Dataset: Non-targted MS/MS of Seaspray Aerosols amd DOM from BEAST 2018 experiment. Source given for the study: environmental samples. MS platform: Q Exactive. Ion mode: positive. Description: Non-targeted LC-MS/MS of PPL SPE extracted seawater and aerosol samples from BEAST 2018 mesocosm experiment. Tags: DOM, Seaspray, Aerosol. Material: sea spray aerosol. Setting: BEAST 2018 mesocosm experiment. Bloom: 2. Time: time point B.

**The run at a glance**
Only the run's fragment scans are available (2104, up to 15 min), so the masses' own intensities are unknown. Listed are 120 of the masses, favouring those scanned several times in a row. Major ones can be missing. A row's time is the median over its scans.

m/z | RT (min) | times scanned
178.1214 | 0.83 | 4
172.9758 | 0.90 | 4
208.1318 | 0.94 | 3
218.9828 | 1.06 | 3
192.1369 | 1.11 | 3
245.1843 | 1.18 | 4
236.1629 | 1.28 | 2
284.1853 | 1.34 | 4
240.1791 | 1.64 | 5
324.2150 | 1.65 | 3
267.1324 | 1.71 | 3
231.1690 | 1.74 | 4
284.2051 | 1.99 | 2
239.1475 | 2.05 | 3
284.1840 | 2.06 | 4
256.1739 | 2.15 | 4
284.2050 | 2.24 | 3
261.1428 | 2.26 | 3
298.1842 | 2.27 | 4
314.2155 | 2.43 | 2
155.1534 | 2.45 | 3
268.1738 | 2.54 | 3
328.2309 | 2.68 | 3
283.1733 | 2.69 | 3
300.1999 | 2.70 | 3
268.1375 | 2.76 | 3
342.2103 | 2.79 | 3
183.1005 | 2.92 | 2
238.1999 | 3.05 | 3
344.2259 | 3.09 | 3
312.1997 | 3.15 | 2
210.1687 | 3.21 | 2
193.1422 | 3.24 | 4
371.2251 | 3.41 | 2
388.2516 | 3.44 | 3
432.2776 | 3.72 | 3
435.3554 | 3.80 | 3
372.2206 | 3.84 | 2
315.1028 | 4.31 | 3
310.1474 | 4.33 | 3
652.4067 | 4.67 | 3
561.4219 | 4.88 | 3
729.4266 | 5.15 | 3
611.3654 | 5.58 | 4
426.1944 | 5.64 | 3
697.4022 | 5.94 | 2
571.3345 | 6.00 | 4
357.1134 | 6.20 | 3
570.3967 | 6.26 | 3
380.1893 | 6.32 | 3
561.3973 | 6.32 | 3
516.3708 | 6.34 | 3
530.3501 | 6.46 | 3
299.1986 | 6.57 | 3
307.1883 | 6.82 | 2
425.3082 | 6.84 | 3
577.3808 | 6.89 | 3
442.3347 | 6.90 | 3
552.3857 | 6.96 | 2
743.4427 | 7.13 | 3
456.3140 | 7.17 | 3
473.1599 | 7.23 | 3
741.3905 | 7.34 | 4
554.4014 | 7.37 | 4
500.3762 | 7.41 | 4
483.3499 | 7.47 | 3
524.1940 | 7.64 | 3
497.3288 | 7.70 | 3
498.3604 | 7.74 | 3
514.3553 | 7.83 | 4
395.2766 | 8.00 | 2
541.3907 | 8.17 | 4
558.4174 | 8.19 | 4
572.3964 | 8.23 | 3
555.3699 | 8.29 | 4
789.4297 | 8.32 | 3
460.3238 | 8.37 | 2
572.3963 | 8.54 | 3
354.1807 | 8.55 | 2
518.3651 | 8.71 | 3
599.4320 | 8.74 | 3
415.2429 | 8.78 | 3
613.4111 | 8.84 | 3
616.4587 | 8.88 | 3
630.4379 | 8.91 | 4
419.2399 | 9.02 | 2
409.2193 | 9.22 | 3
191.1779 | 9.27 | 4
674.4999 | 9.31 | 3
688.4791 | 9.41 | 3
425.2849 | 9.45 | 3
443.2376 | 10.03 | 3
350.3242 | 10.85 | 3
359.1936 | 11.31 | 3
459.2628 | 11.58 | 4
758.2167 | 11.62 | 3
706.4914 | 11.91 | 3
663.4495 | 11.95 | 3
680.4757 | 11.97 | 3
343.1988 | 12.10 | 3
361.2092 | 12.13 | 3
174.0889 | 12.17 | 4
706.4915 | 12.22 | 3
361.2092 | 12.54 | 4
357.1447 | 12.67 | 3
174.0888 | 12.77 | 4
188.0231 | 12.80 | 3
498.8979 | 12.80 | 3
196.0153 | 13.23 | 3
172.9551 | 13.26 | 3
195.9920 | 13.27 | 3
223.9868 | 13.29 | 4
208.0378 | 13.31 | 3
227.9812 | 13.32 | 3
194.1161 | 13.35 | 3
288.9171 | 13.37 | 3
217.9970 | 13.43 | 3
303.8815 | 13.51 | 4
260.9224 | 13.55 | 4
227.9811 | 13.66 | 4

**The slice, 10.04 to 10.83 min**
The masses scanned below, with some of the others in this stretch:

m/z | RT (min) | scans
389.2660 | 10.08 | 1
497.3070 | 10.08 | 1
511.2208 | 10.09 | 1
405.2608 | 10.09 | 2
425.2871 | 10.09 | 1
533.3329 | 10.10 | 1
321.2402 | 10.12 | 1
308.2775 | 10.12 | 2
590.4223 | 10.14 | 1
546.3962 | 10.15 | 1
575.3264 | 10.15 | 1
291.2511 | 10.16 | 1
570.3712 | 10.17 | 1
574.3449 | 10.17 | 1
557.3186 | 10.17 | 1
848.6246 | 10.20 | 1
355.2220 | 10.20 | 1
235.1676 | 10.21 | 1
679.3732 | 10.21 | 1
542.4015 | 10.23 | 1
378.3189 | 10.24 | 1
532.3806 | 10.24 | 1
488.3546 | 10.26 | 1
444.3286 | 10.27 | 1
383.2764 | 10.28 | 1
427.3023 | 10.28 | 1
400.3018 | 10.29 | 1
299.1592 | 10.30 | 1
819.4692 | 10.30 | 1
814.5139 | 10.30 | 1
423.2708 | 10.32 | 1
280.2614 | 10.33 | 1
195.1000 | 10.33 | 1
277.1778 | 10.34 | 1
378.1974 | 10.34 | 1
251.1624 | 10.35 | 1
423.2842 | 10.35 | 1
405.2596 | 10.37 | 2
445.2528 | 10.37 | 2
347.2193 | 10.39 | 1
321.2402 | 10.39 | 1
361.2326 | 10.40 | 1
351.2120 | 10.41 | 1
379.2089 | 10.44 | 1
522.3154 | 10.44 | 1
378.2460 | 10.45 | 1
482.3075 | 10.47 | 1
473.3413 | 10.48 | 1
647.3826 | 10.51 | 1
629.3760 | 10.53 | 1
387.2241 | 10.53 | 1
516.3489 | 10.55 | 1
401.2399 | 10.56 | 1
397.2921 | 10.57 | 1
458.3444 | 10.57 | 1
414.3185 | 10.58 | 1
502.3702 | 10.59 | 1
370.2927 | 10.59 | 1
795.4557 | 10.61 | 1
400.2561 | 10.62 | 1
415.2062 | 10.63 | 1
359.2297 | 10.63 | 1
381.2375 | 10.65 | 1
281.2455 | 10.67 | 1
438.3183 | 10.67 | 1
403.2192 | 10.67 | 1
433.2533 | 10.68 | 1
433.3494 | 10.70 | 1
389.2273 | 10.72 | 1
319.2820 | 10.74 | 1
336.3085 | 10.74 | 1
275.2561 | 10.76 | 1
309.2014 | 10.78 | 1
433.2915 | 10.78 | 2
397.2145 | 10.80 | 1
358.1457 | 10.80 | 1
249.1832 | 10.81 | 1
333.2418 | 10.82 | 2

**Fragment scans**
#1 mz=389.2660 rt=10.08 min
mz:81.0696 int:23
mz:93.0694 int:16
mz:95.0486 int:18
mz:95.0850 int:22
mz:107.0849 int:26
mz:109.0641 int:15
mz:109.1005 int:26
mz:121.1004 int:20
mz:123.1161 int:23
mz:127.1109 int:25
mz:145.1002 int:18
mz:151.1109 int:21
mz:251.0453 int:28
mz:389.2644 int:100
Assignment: C24H37O4+; most likely C24H36O4 as [M+H]+. No structure assigned.
Peaks:
- 389.2644 = C24H37O4+ precursor
- 151.1109 = C10H15O+
- 145.1002 = C11H13+
- 127.1109 = C8H15O+
- 123.1161 = C9H15+
- 121.1004 = C9H13+
- 109.1005 = C8H13+
- 109.0641 = C7H9O+
- 107.0849 = C8H11+
- 95.0850 = C7H11+
- 95.0486 = C6H7O+
- 93.0694 = C7H9+
- 81.0696 = C6H9+

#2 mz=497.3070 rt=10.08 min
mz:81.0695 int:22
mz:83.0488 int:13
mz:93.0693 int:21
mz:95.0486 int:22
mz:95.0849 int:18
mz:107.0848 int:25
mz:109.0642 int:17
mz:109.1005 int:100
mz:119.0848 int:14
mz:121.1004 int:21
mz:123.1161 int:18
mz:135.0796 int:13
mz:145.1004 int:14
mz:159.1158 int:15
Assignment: C27H45O8+; most likely C27H44O8 as [M+H]+. No structure assigned.
Peaks:
- 159.1158 = C12H15+
- 145.1004 = C11H13+
- 135.0796 = C9H11O+
- 123.1161 = C9H15+
- 121.1004 = C9H13+
- 119.0848 = C9H11+
- 109.1005 = C8H13+
- 109.0642 = C7H9O+
- 107.0848 = C8H11+
- 95.0849 = C7H11+
- 95.0486 = C6H7O+
- 93.0693 = C7H9+
- 83.0488 = C5H7O+
- 81.0695 = C6H9+

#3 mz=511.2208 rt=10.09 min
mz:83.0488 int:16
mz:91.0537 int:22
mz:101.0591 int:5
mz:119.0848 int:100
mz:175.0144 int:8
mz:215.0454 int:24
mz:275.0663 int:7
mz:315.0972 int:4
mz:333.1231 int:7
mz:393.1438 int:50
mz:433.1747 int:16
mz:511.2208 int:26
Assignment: Ion formula probably C29H36O6P+.
Peaks:
- 511.2208 = C29H36O6P+ precursor
- 433.1747 = C23H30O6P+ (C6H6 lost)
- 393.1438 = C20H26O6P+
- 333.1231 = C18H22O4P+
- 315.0972 = C14H20O6P+
- 275.0663 = C11H16O6P+
- 215.0454 = C9H12O4P+
- 175.0144 = C6H8O4P+
- 119.0848 = C9H11+
- 101.0591 = C5H9O2+
- 91.0537 = C7H7+
- 83.0488 = C5H7O+
Structure candidates for C29H35O6P [M+H]+, most likely first:
- CC(C)(c1ccccc1)c1ccc(OP2(=O)OCC(CO)(CO)CO2)c(C(C)(C)c2ccccc2)c1 (in silico): 0.10
- other: 0.90

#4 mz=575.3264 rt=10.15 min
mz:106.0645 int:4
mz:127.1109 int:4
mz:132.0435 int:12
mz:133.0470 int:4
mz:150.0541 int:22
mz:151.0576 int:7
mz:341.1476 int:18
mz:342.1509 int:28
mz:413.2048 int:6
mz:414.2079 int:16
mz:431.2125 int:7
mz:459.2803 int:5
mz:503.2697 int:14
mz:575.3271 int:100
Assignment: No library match. Formula: undetermined. Low-mass fragments fit 127.1109 C8H15O+, 106.0645 C7H8N+.

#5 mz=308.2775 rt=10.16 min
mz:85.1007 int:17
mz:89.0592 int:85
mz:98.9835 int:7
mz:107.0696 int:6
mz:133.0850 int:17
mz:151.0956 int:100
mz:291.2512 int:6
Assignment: Tentatively 2-[2-(2-decoxyethoxy)ethoxy]ethanol, CCCCCCCCCCOCCOCCOCCO or a related isomer (C16H34O4, [M+NH4]+).
Peaks:
- 291.2512 = C16H35O4+ (NH3 lost)
- 151.0956 = C6H15O4+
- 107.0696 = C4H11O3+
- 85.1007 = C6H13+

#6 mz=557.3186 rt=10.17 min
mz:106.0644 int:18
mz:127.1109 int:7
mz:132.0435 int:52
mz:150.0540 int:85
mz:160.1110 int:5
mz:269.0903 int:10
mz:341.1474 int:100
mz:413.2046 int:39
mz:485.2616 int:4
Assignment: C31H45N2O7+; most likely C31H44N2O7 as [M+H]+. No structure assigned.
Peaks:
- 485.2616 = C27H37N2O6+ (C4H8O lost)
- 413.2046 = C23H29N2O5+
- 341.1474 = C19H21N2O4+
- 269.0903 = C15H13N2O3+
- 160.1110 = C11H14N+
- 150.0540 = C8H8NO2+
- 132.0435 = C8H6NO+
- 127.1109 = C8H15O+
- 106.0644 = C7H8N+

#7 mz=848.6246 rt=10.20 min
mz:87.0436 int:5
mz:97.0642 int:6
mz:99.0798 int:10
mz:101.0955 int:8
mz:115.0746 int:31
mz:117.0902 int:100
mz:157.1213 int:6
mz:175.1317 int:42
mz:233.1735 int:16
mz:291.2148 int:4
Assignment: [M+NH4]+ of C42H86O15, probably CC(O)COC(C)COC(C)COC(C)COC(C)COC(C)COC(C)COC(C)COC(C)COC(C)COC(C)COC(C)COC(C)COC(C)CO.
Peaks:
- 233.1735 = C12H25O4+
- 175.1317 = C9H19O3+
- 157.1213 = C9H17O2+
- 117.0902 = C6H13O2+
- 115.0746 = C6H11O2+
- 101.0955 = C6H13O+
- 99.0798 = C6H11O+
- 97.0642 = C6H9O+
- 87.0436 = C4H7O2+
Structure candidates for C42H86O15 [M+NH4]+, most likely first:
- CC(O)COC(C)COC(C)COC(C)COC(C)COC(C)COC(C)COC(C)COC(C)COC(C)COC(C)COC(C)COC(C)COC(C)CO: 0.78
- other: 0.22

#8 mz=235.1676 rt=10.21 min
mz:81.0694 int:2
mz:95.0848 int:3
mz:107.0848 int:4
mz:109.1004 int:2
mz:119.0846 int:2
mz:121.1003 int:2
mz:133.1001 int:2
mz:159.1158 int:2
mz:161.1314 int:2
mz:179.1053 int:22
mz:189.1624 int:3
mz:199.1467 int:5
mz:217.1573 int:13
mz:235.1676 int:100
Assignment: [M+H]+ of C15H22O2, probably Valerenic acid, CC(=CC1CCC(C)C2CCC(C)=C12)C(=O)O.
Peaks:
- 235.1676 = C15H23O2+ precursor
- 217.1573 = C15H21O+ (H2O lost)
- 199.1467 = C15H19+ (2 H2O lost)
- 189.1624 = C14H21+ (CH2O2 lost)
- 179.1053 = C11H15O2+ (C4H8 lost)
- 161.1314 = C12H17+ (C3H6O2 lost)
- 159.1158 = C12H15+ (C3H8O2 lost)
- 133.1001 = C10H13+
- 121.1003 = C9H13+
- 119.0846 = C9H11+
- 109.1004 = C8H13+
- 107.0848 = C8H11+
- 95.0848 = C7H11+
- 81.0694 = C6H9+
Structure candidates for C15H22O2 [M+H]+, most likely first:
- Valerenic acid, CC(=CC1CCC(C)C2CCC(C)=C12)C(=O)O: 0.78
- other: 0.22

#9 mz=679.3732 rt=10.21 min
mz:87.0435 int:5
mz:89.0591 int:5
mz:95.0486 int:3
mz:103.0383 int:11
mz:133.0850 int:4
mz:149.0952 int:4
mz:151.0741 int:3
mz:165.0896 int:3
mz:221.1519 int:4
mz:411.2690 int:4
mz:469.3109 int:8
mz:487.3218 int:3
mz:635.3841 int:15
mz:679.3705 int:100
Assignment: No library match. Formula: undetermined. Losses from the precursor: CO2 to 635.3841. Low-mass fragments fit 149.0952 C10H13O+, 133.0850 C6H13O3+, 103.0383 C4H7O3+, 95.0486 C6H7O+, 89.0591 C4H9O2+, 87.0435 C4H7O2+.

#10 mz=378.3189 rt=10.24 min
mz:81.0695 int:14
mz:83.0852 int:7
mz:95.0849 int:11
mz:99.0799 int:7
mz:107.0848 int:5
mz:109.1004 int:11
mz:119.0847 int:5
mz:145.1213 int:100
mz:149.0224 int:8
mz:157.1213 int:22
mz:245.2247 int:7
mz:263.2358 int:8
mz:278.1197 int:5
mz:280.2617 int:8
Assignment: Ion formula probably C20H44NO5+. Another ion of the same compound would help confirm this.
Peaks:
- 280.2617 = C18H34NO+
- 263.2358 = C18H31O+
- 245.2247 = C18H29+
- 157.1213 = C9H17O2+
- 145.1213 = C8H17O2+
- 119.0847 = C9H11+
- 109.1004 = C8H13+
- 107.0848 = C8H11+
- 99.0799 = C6H11O+
- 95.0849 = C7H11+
- 83.0852 = C6H11+
- 81.0695 = C6H9+

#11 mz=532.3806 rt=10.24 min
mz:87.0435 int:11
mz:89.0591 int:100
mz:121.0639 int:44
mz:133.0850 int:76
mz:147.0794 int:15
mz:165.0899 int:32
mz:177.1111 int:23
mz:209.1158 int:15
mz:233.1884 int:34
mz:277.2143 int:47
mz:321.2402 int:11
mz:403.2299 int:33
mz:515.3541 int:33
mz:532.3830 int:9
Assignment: [M+NH4]+ of C28H50O8, probably CC(C)(C)CC(C)(C)c1ccc(OCCOCCOCCOCCOCCOCCOCCO)cc1.
Peaks:
- 532.3830 = C28H54NO8+ precursor
- 515.3541 = C28H51O8+ (NH3 lost)
- 403.2299 = C20H35O8+
- 277.2143 = C18H29O2+
- 233.1884 = C16H25O+
- 209.1158 = C12H17O3+
- 165.0899 = C10H13O2+
- 147.0794 = C10H11O+
- 121.0639 = C8H9O+
- 87.0435 = C4H7O2+
Structure candidates for C28H50O8 [M+NH4]+, most likely first:
- CC(C)(C)CC(C)(C)c1ccc(OCCOCCOCCOCCOCCOCCOCCO)cc1: 0.74
- other: 0.26

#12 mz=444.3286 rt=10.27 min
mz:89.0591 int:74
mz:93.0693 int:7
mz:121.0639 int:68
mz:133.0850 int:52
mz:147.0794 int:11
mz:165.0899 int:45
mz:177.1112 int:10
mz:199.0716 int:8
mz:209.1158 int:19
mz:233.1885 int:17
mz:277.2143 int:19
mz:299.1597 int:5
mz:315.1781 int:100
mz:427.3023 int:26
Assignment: [M+NH4]+ of C24H42O6, probably CC(C)(C)CC(C)(C)c1ccc(OCCOCCOCCOCCOCCO)cc1.
Peaks:
- 427.3023 = C24H43O6+ (NH3 lost)
- 315.1781 = C16H27O6+
- 233.1885 = C16H25O+
- 209.1158 = C12H17O3+
- 165.0899 = C10H13O2+
- 147.0794 = C10H11O+
- 121.0639 = C8H9O+
- 93.0693 = C7H9+
Structure candidates for C24H42O6 [M+NH4]+, most likely first:
- CC(C)(C)CC(C)(C)c1ccc(OCCOCCOCCOCCOCCO)cc1: 0.76
- other: 0.24

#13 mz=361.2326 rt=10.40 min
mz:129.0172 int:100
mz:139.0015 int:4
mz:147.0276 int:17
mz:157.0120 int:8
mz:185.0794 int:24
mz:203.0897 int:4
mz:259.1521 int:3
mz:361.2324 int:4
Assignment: Tentatively CC(C)(C)CC(C)(C)c1ccc(OCCOCCOCCO)cc1 (C20H34O4, [M+Na]+). Another ion of the same compound would help confirm this.
Peaks:
- 361.2324 = C20H34NaO4+ precursor
- 185.0794 = C9H13O4+
- 129.0172 = C5H5O4+

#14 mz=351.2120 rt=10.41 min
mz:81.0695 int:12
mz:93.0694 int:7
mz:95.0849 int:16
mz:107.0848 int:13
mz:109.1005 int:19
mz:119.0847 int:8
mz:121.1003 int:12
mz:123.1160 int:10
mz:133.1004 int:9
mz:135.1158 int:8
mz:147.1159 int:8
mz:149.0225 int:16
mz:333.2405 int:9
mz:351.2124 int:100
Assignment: Ion formula probably C18H32NaO5+. The call may need more than this one scan.
Peaks:
- 351.2124 = C18H32NaO5+ precursor
- 147.1159 = C11H15+
- 135.1158 = C10H15+
- 133.1004 = C10H13+
- 123.1160 = C9H15+
- 121.1003 = C9H13+
- 119.0847 = C9H11+
- 109.1005 = C8H13+
- 107.0848 = C8H11+
- 95.0849 = C7H11+
- 93.0694 = C7H9+
- 81.0695 = C6H9+

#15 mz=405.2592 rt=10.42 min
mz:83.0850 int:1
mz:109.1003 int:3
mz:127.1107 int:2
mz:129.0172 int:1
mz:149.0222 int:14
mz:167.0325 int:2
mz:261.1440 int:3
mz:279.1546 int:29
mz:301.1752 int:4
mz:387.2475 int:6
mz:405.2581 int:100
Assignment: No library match. Formula candidates: C22H38NaO5+ 0.17. Losses from the precursor: H2O to 387.2475. Low-mass fragments fit 127.1107 C8H15O+, 109.1003 C8H13+.

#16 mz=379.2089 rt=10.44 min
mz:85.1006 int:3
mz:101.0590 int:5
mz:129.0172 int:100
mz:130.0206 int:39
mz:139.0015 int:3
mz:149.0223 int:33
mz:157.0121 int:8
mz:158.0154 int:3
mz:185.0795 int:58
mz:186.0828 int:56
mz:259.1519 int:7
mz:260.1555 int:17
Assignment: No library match. Formula: undetermined. Low-mass fragments fit 157.0121 C6H5O5+, 129.0172 C5H5O4+.

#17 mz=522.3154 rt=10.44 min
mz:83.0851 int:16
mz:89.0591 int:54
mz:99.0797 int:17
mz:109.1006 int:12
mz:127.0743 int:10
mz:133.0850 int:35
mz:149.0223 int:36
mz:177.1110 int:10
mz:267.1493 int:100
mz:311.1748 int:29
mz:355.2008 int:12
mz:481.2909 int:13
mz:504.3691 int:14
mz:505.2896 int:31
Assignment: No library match. Formula: undetermined. Losses from the precursor: NH3 to 505.2896. Low-mass fragments fit 133.0850 C6H13O3+, 127.0743 C7H11O2+, 109.1006 C8H13+, 99.0797 C6H11O+, 89.0591 C4H9O2+, 83.0851 C6H11+.

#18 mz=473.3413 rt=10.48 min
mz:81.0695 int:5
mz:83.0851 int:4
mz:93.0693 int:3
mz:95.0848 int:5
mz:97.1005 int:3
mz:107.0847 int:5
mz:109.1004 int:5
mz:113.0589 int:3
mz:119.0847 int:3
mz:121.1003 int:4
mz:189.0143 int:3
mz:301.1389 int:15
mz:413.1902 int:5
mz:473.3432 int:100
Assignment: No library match. Formula: undetermined. Low-mass fragments fit 121.1003 C9H13+, 119.0847 C9H11+, 113.0589 C6H9O2+, 109.1004 C8H13+, 107.0847 C8H11+, 97.1005 C7H13+, 95.0848 C7H11+, 93.0693 C7H9+, 83.0851 C6H11+, 81.0695 C6H9+.

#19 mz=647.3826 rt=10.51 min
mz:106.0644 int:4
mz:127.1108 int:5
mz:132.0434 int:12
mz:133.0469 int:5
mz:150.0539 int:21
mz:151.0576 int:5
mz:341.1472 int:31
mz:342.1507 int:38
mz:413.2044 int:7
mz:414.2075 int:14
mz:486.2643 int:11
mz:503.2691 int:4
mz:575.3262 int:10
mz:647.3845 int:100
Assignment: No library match. Formula: undetermined. Low-mass fragments fit 127.1108 C8H15O+, 106.0644 C7H8N+.

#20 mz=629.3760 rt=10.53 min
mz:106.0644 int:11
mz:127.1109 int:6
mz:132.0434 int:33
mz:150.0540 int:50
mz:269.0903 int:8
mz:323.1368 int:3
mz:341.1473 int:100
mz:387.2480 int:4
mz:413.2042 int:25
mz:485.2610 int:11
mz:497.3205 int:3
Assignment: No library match. Formula candidates: C35H53N2O8+ 0.22. Low-mass fragments fit 127.1109 C8H15O+, 106.0644 C7H8N+.

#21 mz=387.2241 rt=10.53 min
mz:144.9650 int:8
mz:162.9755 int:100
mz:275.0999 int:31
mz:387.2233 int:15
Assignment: Ion formula probably C18H37NaO5P+.
Peaks:
- 387.2233 = C18H37NaO5P+ precursor
- 275.0999 = C10H21NaO5P+
- 162.9755 = C2H5NaO5P+
- 144.9650 = C2H3NaO4P+

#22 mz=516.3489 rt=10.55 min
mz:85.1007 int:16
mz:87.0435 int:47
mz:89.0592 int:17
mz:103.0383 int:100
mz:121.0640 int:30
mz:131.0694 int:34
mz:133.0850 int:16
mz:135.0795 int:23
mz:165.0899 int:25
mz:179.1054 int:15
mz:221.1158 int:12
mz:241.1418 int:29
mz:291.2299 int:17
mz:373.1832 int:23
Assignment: Tentatively CCCCCCCCCc1ccc(OCCOCCOCCOCCOCCOCC(=O)O)cc1 or a related isomer (C27H46O8, [M+NH4]+).
Peaks:
- 373.1832 = C18H29O8+
- 291.2299 = C19H31O2+
- 241.1418 = C13H21O4+
- 221.1158 = C13H17O3+
- 179.1054 = C11H15O2+
- 165.0899 = C10H13O2+
- 135.0795 = C9H11O+
- 131.0694 = C6H11O3+
- 121.0640 = C8H9O+
- 103.0383 = C4H7O3+
- 87.0435 = C4H7O2+
- 85.1007 = C6H13+
Structure candidates for C27H46O8 [M+NH4]+, most likely first:
- CCCCCCCCCc1ccc(OCCOCCOCCOCCOCCOCC(=O)O)cc1: 0.42
- CCC(C)CCC(CC)c1ccc(OCCOCCOCCOCCOCCOCC(=O)O)cc1: 0.08
- other: 0.50

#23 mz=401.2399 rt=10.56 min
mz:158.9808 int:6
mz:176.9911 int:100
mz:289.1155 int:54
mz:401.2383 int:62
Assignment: C19H39NaO5P+; most likely C19H39O5P as [M+Na]+. No structure assigned.
Peaks:
- 401.2383 = C19H39NaO5P+ precursor
- 289.1155 = C11H23NaO5P+
- 176.9911 = C3H7NaO5P+
- 158.9808 = C3H5NaO4P+

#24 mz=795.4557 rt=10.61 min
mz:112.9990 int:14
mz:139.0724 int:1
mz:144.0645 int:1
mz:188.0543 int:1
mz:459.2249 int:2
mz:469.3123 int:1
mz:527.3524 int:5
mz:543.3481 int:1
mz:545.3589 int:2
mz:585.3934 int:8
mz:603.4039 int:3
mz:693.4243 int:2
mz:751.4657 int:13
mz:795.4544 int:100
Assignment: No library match. Formula: undetermined. Losses from the precursor: CO2 to 751.4657. Low-mass fragments fit 144.0645 C6H10NO3+.

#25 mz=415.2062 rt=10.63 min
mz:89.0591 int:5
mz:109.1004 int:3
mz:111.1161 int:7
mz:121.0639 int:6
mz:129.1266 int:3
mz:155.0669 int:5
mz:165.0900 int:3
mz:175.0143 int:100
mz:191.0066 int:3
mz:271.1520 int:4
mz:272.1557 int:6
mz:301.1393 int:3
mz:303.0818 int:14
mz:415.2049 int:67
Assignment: C22H32NaO6+; most likely C22H32O6 as [M+Na]+. No structure assigned.
Peaks:
- 415.2049 = C22H32NaO6+ precursor
- 303.0818 = C14H16NaO6+
- 155.0669 = C6H12NaO3+
- 121.0639 = C8H9O+
- 111.1161 = C8H15+

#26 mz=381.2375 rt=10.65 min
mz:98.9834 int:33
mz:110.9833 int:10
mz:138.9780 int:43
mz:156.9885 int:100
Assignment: C18H38O6P+; most likely C18H37O6P as [M+H]+. No structure assigned.
Peaks:
- 156.9885 = C2H6O6P+
- 138.9780 = C2H4O5P+
- 110.9833 = CH4O4P+
- 98.9834 = H4O4P+
Structure candidates for C18H37O6P [M+H]+, most likely first:
- CCCCCCCCCCCCCCCCOC(=O)COP(=O)(O)O (in silico): 0.08
- 2-[hexadecoxy(hydroxy)phosphoryl]oxyacetic acid, CCCCCCCCCCCCCCCCOP(=O)(O)OCC(=O)O: 0.03
- other: 0.89

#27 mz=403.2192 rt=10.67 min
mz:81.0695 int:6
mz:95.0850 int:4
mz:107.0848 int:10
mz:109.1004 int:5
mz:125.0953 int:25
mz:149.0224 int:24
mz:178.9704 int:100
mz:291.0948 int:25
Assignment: Comes out with scan 26, and the two masses fit one molecule, C18H37O6P, as [M+H]+ there and [M+Na]+ here. So this ion is probably C18H37NaO6P+.
Peaks:
- 291.0948 = C10H21NaO6P+
- 178.9704 = C2H5NaO6P+
- 125.0953 = C8H13O+
- 109.1004 = C8H13+
- 107.0848 = C8H11+
- 95.0850 = C7H11+
- 81.0695 = C6H9+
Structure candidates for C18H37O6P [M+Na]+, most likely first:
- 2-[bis(2-ethylhexoxy)phosphoryloxy]acetic acid, CCCCC(CC)COP(=O)(OCC(=O)O)OCC(CC)CCCC: 0.34
- other: 0.66

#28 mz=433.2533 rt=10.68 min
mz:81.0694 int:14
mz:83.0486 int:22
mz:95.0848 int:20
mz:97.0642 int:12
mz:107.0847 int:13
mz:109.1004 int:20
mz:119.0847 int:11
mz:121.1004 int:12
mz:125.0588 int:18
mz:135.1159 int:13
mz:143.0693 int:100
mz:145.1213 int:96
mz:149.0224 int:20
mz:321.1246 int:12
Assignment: Ion formula probably C23H38NaO6+. Another ion of the same compound would help confirm this.
Peaks:
- 149.0224 = C8H5O3+
- 145.1213 = C8H17O2+
- 143.0693 = C7H11O3+
- 135.1159 = C10H15+
- 125.0588 = C7H9O2+
- 121.1004 = C9H13+
- 119.0847 = C9H11+
- 109.1004 = C8H13+
- 107.0847 = C8H11+
- 97.0642 = C6H9O+
- 95.0848 = C7H11+
- 83.0486 = C5H7O+
- 81.0694 = C6H9+

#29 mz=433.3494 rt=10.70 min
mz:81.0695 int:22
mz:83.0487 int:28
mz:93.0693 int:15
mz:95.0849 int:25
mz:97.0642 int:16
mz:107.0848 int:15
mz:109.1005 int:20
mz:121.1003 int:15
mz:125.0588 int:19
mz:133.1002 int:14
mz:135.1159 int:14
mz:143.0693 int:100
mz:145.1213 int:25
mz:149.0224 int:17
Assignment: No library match. Formula candidates: C24H49O6+ 0.89. The first would be C24H48O6 as [M+H]+. Under C24H49O6+: peaks explained: 145.1213 C8H17O2+, 143.0693 C7H11O3+, 135.1159 C10H15+, 133.1002 C10H13+, 125.0588 C7H9O2+, 121.1003 C9H13+, 109.1005 C8H13+, 107.0848 C8H11+, 97.0642 C6H9O+, 95.0849 C7H11+, 93.0693 C7H9+, 83.0487 C5H7O+, 81.0695 C6H9+.

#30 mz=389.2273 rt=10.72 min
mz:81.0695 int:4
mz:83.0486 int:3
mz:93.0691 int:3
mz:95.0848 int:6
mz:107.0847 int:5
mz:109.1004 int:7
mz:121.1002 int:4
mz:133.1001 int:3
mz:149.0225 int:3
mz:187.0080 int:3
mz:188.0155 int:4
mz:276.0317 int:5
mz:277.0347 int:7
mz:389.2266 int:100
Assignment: Ion formula probably C21H34NaO5+.
Peaks:
- 389.2266 = C21H34NaO5+ precursor
- 149.0225 = C8H5O3+
- 133.1001 = C10H13+
- 121.1002 = C9H13+
- 109.1004 = C8H13+
- 107.0847 = C8H11+
- 95.0848 = C7H11+
- 93.0691 = C7H9+
- 83.0486 = C5H7O+
- 81.0695 = C6H9+

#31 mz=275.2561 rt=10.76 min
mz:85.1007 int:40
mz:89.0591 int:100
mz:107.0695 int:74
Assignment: Likely 2-(2-dodecoxyethoxy)ethanol, CCCCCCCCCCCCOCCOCCO or a close isomer (C16H34O3, [M+H]+).
Peaks:
- 107.0695 = C4H11O3+
- 85.1007 = C6H13+

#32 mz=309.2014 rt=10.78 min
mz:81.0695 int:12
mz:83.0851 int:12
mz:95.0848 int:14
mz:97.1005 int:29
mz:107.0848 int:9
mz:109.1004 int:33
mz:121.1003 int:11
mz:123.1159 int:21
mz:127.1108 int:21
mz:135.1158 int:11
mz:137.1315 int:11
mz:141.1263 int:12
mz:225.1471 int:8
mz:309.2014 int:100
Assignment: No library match. Formula: undetermined. Low-mass fragments fit 141.1263 C9H17O+, 137.1315 C10H17+, 127.1108 C8H15O+, 123.1159 C9H15+, 109.1004 C8H13+, 107.0848 C8H11+, 97.1005 C7H13+, 95.0848 C7H11+, 83.0851 C6H11+, 81.0695 C6H9+.

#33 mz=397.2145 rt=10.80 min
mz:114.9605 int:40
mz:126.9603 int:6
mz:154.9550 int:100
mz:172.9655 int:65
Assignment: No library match. Formula candidates: C18H38O5PS+ 0.70. The first would be C18H37O5PS as [M+H]+. Under C18H38O5PS+: peaks explained: 172.9655 C2H6O5PS+, 154.9550 C2H4O4PS+, 126.9603 CH4O3PS+, 114.9605 H4O3PS+.

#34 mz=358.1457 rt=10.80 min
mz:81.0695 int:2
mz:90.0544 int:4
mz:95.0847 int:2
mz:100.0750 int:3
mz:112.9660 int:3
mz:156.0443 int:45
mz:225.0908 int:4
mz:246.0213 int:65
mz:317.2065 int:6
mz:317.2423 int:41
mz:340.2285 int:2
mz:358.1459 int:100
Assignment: Ion formula probably C15H29NNaO3S2+.
Peaks:
- 358.1459 = C15H29NNaO3S2+ precursor
- 246.0213 = C7H13NNaO3S2+
- 225.0908 = C10H18NaO2S+
- 112.9660 = C2H2NaO2S+
- 100.0750 = C5H10NO+
- 90.0544 = C3H8NO2+

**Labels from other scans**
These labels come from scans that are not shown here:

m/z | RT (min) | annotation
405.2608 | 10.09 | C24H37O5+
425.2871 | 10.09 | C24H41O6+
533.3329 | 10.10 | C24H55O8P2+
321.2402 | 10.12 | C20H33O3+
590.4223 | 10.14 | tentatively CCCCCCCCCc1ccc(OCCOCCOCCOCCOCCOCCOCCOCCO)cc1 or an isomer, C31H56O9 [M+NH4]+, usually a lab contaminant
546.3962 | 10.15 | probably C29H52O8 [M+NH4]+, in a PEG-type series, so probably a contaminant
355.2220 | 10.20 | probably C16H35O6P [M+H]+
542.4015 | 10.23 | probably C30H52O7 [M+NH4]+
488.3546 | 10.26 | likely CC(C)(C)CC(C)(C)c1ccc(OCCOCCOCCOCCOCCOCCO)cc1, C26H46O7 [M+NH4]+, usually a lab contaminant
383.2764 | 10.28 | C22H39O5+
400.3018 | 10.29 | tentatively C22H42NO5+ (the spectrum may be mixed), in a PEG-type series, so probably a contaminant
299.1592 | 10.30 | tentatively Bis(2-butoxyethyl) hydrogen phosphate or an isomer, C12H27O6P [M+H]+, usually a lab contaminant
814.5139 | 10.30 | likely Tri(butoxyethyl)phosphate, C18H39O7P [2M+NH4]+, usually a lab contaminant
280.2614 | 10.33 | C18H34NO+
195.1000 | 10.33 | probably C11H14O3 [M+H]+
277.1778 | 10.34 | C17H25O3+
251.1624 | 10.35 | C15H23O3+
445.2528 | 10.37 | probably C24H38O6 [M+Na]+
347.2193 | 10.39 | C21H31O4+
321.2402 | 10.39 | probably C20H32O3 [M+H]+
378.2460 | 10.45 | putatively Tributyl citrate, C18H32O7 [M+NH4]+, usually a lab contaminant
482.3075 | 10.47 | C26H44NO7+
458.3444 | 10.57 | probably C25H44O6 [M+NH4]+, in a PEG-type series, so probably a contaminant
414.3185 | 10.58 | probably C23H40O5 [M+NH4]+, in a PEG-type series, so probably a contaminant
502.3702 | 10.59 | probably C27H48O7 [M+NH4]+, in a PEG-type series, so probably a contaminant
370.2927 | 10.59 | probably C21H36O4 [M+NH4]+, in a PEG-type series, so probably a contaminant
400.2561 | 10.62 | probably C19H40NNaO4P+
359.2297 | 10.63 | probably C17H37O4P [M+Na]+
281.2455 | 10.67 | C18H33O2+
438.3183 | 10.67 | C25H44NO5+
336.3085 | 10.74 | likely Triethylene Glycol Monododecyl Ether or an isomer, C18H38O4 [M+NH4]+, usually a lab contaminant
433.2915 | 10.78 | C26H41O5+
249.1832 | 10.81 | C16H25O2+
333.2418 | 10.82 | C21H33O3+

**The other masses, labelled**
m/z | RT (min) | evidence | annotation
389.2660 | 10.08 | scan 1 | probably C24H36O4 [M+H]+
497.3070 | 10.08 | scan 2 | probably C27H44O8 [M+H]+
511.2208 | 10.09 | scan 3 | tentatively C29H36O6P+
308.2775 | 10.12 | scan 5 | tentatively 2-[2-(2-decoxyethoxy)ethoxy]ethanol or an isomer, C16H34O4 [M+NH4]+, usually a lab contaminant
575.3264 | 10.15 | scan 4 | no label
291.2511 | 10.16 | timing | probably [M+H]+ of the molecule that gives 308.2775 (tentatively 2-[2-(2-decoxyethoxy)ethoxy]ethanol or an isomer), usually a lab contaminant
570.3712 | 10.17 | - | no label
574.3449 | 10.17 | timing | probably [M+NH4]+ of the molecule that gives 557.3186 (C31H44N2O7)
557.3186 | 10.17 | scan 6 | probably C31H44N2O7 [M+H]+
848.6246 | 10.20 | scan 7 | likely CC(O)COC(C)COC(C)COC(C)COC(C)COC(C)COC(C)COC(C)COC(C)COC(C)COC(C)COC(C)COC(C)COC(C)CO, C42H86O15 [M+NH4]+, usually a lab contaminant
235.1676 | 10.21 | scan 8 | likely Valerenic acid, C15H22O2 [M+H]+
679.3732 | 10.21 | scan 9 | no label
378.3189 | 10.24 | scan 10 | tentatively C20H44NO5+
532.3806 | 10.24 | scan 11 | likely CC(C)(C)CC(C)(C)c1ccc(OCCOCCOCCOCCOCCOCCOCCO)cc1, C28H50O8 [M+NH4]+, usually a lab contaminant
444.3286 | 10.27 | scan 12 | likely CC(C)(C)CC(C)(C)c1ccc(OCCOCCOCCOCCOCCO)cc1, C24H42O6 [M+NH4]+, usually a lab contaminant
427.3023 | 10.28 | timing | probably [M+H]+ of the molecule that gives 444.3286 (likely CC(C)(C)CC(C)(C)c1ccc(OCCOCCOCCOCCOCCO)cc1), usually a lab contaminant
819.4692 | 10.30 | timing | probably [2M+Na]+ of the molecule that gives 814.5139 (likely Tri(butoxyethyl)phosphate), usually a lab contaminant
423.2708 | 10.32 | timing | probably [M+H]+ of the molecule that gives 445.2528 (C24H38O6)
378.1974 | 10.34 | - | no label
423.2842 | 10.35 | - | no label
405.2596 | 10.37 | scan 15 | no label
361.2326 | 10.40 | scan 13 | tentatively CC(C)(C)CC(C)(C)c1ccc(OCCOCCOCCO)cc1, C20H34O4 [M+Na]+, usually a lab contaminant
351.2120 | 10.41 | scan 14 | tentatively C18H32NaO5+
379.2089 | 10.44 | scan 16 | no label
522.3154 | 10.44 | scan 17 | no label
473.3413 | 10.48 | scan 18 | no label
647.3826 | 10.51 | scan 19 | no label
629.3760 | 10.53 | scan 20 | no label
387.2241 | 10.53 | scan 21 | tentatively C18H37NaO5P+
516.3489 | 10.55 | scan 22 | tentatively CCCCCCCCCc1ccc(OCCOCCOCCOCCOCCOCC(=O)O)cc1 or an isomer, C27H46O8 [M+NH4]+, usually a lab contaminant
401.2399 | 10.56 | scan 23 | probably C19H39O5P [M+Na]+
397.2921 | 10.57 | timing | probably [M+H]+ of the molecule that gives 414.3185 (C23H40O5), in a PEG-type series, so probably a contaminant
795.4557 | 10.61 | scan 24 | no label
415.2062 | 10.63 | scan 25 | probably C22H32O6 [M+Na]+
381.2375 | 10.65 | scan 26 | probably C18H37O6P [M+H]+
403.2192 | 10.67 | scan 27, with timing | probably [M+Na]+ of the molecule that gives 381.2375 (C18H37O6P)
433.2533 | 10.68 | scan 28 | tentatively C23H38NaO6+
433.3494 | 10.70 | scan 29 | no label
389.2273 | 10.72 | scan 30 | tentatively C21H34NaO5+
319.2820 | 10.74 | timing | probably [M+H]+ of the molecule that gives 336.3085 (likely Triethylene Glycol Monododecyl Ether or an isomer), usually a lab contaminant
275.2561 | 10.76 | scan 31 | likely 2-(2-dodecoxyethoxy)ethanol or an isomer, C16H34O3 [M+H]+, usually a lab contaminant
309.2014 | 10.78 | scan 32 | no label
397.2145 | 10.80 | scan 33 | no label
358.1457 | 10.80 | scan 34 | tentatively C15H29NNaO3S2+

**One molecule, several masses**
- At 10.12 min, 2 masses probably come from one molecule, tentatively 2-[2-(2-decoxyethoxy)ethoxy]ethanol or an isomer (C16H34O4), usually a lab contaminant: 308.2775 [M+NH4]+ and 291.2511 [M+H]+.
- At 10.17 min, 2 masses probably come from one molecule, C31H44N2O7: 557.3186 [M+H]+ and 574.3449 [M+NH4]+.
- At 10.27 min, 2 masses probably come from one molecule, likely CC(C)(C)CC(C)(C)c1ccc(OCCOCCOCCOCCOCCO)cc1 (C24H42O6), usually a lab contaminant: 444.3286 [M+NH4]+ and 427.3023 [M+H]+.
- At 10.30 min, 2 masses probably come from one molecule, likely Tri(butoxyethyl)phosphate (C18H39O7P), usually a lab contaminant: 814.5139 [2M+NH4]+ and 819.4692 [2M+Na]+.
- At 10.37 min, 2 masses probably come from one molecule, C24H38O6: 445.2528 [M+Na]+ and 423.2708 [M+H]+.
- At 10.58 min, 2 masses probably come from one molecule, C23H40O5, in a PEG-type series, so probably a contaminant: 414.3185 [M+NH4]+ and 397.2921 [M+H]+.
- At 10.65 min, 2 masses probably come from one molecule, C18H37O6P: 381.2375 [M+H]+ and 403.2192 [M+Na]+.
- At 10.74 min, 2 masses probably come from one molecule, likely Triethylene Glycol Monododecyl Ether or an isomer (C18H38O4), usually a lab contaminant: 336.3085 [M+NH4]+ and 319.2820 [M+H]+.